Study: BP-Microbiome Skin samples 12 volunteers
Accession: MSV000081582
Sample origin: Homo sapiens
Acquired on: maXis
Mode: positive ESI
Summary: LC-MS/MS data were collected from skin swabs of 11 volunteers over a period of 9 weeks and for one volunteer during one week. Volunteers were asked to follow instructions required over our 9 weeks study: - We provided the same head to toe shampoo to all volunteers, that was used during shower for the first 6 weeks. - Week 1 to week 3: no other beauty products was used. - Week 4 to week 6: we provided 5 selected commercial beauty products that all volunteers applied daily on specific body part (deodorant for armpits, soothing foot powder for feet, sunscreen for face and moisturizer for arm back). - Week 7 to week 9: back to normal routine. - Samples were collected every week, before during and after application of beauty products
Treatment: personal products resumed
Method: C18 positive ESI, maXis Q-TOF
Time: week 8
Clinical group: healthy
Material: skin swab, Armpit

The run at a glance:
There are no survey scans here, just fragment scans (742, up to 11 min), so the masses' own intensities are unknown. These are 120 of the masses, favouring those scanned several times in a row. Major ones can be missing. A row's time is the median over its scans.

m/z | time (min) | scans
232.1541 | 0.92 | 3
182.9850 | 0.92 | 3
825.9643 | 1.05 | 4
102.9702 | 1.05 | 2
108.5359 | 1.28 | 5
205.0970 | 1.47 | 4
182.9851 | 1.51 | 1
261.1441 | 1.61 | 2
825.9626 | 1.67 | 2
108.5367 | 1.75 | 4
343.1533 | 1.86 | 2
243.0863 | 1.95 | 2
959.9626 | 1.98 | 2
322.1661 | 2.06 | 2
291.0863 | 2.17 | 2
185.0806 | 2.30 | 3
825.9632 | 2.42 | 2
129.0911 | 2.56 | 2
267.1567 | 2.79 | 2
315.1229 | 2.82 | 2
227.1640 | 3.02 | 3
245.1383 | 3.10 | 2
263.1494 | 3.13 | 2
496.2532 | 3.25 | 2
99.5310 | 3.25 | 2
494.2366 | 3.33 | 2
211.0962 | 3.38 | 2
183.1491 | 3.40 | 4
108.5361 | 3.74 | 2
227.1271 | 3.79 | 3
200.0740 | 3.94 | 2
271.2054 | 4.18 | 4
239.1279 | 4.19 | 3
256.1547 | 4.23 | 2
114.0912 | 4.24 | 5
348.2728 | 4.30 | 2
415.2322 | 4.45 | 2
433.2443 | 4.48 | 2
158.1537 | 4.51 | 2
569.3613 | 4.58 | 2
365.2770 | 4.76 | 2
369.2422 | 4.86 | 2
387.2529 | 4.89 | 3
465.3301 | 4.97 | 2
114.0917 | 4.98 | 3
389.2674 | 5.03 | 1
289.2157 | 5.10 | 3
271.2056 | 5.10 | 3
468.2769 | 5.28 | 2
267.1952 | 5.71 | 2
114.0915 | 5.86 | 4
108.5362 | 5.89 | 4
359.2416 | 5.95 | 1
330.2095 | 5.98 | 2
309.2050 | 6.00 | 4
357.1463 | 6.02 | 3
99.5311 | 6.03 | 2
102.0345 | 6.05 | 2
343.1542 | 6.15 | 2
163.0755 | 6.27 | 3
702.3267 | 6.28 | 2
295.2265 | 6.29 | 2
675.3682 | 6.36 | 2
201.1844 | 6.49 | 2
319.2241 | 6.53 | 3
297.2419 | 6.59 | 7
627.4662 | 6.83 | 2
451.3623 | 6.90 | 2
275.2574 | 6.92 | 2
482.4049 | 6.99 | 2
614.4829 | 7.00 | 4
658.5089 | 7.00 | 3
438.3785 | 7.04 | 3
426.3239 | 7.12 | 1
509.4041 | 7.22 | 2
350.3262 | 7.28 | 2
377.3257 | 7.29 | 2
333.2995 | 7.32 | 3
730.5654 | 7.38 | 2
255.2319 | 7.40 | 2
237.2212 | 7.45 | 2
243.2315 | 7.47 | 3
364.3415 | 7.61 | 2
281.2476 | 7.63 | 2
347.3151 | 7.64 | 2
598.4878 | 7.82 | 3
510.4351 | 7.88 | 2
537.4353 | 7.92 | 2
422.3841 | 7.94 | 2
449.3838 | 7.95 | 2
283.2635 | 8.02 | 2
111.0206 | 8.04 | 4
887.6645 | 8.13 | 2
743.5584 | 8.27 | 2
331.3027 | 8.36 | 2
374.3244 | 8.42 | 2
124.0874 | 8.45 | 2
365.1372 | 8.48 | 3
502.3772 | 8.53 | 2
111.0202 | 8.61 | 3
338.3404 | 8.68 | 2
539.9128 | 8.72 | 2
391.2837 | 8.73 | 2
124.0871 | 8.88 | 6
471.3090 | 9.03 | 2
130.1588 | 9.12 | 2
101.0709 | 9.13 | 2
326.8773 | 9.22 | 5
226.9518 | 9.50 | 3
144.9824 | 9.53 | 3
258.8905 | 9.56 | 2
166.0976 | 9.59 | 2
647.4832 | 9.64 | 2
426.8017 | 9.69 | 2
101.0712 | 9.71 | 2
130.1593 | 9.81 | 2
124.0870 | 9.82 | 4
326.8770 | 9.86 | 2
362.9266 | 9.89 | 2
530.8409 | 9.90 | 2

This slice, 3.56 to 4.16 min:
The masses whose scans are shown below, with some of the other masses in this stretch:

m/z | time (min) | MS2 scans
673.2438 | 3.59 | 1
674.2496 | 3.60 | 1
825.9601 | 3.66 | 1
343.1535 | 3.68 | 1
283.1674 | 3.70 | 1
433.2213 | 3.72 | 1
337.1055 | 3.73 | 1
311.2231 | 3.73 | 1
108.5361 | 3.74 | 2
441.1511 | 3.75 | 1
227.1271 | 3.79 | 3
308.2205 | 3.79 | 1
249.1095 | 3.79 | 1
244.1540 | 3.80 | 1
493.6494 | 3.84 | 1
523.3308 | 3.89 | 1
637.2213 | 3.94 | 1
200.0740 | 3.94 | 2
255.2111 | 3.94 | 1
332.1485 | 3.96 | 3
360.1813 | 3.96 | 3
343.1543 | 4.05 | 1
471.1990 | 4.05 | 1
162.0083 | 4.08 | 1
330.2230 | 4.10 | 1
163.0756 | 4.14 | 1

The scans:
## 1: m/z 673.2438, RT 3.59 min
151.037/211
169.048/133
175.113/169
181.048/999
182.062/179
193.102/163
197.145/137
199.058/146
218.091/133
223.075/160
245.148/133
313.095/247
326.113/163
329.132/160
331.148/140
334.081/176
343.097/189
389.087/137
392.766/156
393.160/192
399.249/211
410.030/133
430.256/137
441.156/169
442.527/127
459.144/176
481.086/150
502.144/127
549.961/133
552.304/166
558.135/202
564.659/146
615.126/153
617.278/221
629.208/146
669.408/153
Tentative composition C32H42NaO14+. This scan alone may not settle the call. Estimated probability 0.80.
Fragment ions:
  459.144 C18H28NaO12+
  393.160 C13H29O13+
  193.102 C15H13+
  175.113 C12H15O+
  169.048 C6H10NaO4+
  151.037 C6H8NaO3+

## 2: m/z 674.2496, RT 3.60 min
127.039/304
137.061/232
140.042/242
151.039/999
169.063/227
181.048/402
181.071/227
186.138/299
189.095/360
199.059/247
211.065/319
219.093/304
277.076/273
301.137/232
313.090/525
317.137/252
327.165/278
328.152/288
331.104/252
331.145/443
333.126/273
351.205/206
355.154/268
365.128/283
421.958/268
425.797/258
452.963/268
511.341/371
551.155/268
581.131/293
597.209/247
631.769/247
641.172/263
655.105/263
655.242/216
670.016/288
Tentative composition C32H42NaO14+. The selected precursor is its M+1 isotope peak. Estimated probability 0.68.

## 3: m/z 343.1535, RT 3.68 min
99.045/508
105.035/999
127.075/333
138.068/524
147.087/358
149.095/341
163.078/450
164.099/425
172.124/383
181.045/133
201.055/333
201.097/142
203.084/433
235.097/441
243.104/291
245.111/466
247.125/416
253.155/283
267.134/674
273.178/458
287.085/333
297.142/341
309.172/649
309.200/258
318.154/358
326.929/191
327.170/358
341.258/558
Tentative composition C20H23O5+. This scan alone may not settle the call. Some main peaks are unassigned, so the spectrum may be mixed.

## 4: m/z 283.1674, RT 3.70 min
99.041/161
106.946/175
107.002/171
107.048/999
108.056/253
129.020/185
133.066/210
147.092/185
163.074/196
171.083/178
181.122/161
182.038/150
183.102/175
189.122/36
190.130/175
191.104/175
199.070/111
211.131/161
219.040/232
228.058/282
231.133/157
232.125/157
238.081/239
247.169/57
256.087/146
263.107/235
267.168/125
Tentative composition C19H23O2+. This scan alone may not settle the call. Some main peaks are unassigned, so the spectrum may be mixed.

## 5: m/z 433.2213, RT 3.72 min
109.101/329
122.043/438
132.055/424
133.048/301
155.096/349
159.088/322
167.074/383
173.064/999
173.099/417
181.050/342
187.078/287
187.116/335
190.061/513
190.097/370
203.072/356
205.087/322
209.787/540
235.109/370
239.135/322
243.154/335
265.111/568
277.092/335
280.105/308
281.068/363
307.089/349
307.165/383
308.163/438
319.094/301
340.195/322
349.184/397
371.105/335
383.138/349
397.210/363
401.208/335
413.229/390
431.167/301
Tentative composition C24H33O7+. This scan alone may not settle the call. Some main peaks are unassigned, so the spectrum may be mixed.

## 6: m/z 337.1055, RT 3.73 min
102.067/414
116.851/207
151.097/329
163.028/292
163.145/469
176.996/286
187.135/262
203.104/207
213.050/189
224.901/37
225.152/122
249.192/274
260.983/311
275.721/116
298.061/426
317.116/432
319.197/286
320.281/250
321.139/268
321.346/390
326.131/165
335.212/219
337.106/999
Tentative composition C18H18NaO5+. This ion alone may not settle the call. Some main peaks are unassigned, so the spectrum may be mixed.

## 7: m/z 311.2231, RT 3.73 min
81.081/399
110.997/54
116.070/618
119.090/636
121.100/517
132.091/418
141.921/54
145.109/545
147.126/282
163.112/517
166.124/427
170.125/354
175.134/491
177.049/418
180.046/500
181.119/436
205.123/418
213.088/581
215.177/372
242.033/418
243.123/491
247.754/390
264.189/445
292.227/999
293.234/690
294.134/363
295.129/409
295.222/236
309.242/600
Tentative composition C18H31O4+. This scan alone may not settle the call. Some main peaks are unassigned, so the spectrum may be mixed.

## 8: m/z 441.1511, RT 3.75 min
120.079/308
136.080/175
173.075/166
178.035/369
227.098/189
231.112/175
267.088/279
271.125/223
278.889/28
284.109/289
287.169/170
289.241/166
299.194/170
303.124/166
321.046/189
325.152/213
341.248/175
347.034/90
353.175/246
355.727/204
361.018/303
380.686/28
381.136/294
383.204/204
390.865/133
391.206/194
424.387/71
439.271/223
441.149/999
Tentative composition C22H26NaO8+. This ion alone may not settle the call. Some main peaks are unassigned, so the spectrum may be mixed.

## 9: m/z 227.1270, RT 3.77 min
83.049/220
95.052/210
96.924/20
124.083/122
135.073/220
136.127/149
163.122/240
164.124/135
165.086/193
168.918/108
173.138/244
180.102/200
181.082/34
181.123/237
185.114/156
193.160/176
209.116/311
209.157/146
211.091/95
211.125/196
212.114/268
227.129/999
Tentative composition C12H19O4+. This scan alone may not settle the call. Some main peaks are unassigned, so the spectrum may be mixed.

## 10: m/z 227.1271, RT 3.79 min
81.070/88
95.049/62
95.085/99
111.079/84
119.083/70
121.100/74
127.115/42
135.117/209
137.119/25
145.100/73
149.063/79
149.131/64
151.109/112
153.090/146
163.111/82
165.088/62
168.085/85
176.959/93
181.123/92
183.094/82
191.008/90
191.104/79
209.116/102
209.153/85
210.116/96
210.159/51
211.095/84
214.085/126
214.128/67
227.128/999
Composition C12H19O4+; not identified further.

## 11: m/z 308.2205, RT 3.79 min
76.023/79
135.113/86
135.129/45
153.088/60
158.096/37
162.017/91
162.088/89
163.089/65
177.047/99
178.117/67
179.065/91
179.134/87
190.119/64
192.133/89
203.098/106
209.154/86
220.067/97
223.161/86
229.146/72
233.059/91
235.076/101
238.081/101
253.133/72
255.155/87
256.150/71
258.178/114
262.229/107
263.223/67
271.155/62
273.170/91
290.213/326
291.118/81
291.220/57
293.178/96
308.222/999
Composition C18H30NO3+; not identified further. This scan alone may not settle the call.

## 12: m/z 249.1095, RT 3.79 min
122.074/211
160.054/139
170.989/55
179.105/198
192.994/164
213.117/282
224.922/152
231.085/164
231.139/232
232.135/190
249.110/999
Tentative composition C12H18NaO4+. This ion alone may not settle the call.

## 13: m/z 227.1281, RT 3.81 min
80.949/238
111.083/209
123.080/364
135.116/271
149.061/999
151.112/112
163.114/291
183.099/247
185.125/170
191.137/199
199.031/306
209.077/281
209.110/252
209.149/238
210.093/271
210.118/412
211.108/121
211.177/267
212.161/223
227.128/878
Tentative composition C12H19O4+. This scan alone may not settle the call. Some main peaks are unassigned, so the spectrum may be mixed.

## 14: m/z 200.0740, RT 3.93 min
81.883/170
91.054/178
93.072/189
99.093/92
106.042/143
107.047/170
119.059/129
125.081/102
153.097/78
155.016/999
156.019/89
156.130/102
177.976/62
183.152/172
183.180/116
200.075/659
Composition C9H14NO2S+; not identified further. Estimated probability 0.96.
Fragment ions:
  200.075 C9H14NO2S+ precursor
  155.016 C7H7O2S+ (loss of C2H7N)
  91.054 C7H7+

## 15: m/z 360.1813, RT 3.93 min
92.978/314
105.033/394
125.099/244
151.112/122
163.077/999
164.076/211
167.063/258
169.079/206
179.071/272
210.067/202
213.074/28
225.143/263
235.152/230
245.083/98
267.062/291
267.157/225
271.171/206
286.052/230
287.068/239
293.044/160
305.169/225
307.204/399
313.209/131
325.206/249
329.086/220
Tentative composition C20H26NO5+. Some main peaks are unassigned, so the spectrum may be mixed.

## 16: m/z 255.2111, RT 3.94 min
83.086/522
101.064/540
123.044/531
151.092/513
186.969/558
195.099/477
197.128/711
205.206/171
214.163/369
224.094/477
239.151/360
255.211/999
Tentative composition C19H27+. This ion alone may not settle the call. Some main peaks are unassigned, so the spectrum may be mixed.

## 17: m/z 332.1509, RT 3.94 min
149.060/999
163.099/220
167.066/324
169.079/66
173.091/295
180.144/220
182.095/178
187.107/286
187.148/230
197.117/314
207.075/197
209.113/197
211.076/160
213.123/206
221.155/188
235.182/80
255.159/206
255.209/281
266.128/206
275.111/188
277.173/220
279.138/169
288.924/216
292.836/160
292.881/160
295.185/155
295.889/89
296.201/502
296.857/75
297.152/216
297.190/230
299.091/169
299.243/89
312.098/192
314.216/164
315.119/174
Tentative composition C18H22NO5+. This scan alone may not settle the call. Some main peaks are unassigned, so the spectrum may be mixed.

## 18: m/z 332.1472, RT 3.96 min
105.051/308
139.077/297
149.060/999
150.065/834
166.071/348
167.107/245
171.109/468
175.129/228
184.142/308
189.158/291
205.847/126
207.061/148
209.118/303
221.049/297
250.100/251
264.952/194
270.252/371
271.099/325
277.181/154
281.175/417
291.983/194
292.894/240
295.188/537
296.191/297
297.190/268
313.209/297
Tentative composition C18H22NO5+. This scan alone may not settle the call. Some main peaks are unassigned, so the spectrum may be mixed.

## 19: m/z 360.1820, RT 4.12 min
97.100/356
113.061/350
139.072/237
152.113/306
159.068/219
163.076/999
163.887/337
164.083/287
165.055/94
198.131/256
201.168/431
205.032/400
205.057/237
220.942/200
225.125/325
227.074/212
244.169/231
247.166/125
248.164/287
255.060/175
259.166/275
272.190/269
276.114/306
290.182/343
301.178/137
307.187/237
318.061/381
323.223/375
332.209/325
Low-mass fragments fit 113.061 C6H9O2+, 97.100 C7H13+.

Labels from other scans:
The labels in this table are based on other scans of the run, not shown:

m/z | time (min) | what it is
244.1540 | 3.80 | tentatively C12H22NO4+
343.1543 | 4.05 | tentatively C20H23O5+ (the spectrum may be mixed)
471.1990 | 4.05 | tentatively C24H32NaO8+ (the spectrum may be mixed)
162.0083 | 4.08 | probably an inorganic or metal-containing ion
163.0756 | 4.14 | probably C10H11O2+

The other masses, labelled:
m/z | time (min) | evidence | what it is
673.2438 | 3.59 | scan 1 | tentatively C32H42NaO14+
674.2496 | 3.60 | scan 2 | perhaps an isotope peak of C32H42NaO14+
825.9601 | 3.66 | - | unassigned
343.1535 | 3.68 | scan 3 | tentatively C20H23O5+ (the spectrum may be mixed)
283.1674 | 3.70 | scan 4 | tentatively C19H23O2+ (the spectrum may be mixed)
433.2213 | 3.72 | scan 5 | tentatively C24H33O7+ (the spectrum may be mixed)
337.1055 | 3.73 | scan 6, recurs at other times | tentatively C18H18NaO5+ (the spectrum may be mixed) (perhaps background, or a peak's tail)
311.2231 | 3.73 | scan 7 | tentatively C18H31O4+ (the spectrum may be mixed)
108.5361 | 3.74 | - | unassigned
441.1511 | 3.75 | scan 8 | tentatively C22H26NaO8+ (the spectrum may be mixed)
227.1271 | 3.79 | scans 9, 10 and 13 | tentatively C12H19O4+ (the spectrum may be mixed)
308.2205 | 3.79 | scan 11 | probably C18H30NO3+
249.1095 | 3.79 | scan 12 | tentatively C12H18NaO4+
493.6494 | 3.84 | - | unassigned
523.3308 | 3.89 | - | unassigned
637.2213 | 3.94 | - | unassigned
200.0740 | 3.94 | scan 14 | C9H14NO2S+
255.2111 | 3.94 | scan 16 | tentatively C19H27+ (the spectrum may be mixed)
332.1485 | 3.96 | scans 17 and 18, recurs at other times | tentatively C18H22NO5+ (the spectrum may be mixed) (perhaps background, or a peak's tail)
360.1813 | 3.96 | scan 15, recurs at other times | tentatively C20H26NO5+ (the spectrum may be mixed) (perhaps background, or a peak's tail)
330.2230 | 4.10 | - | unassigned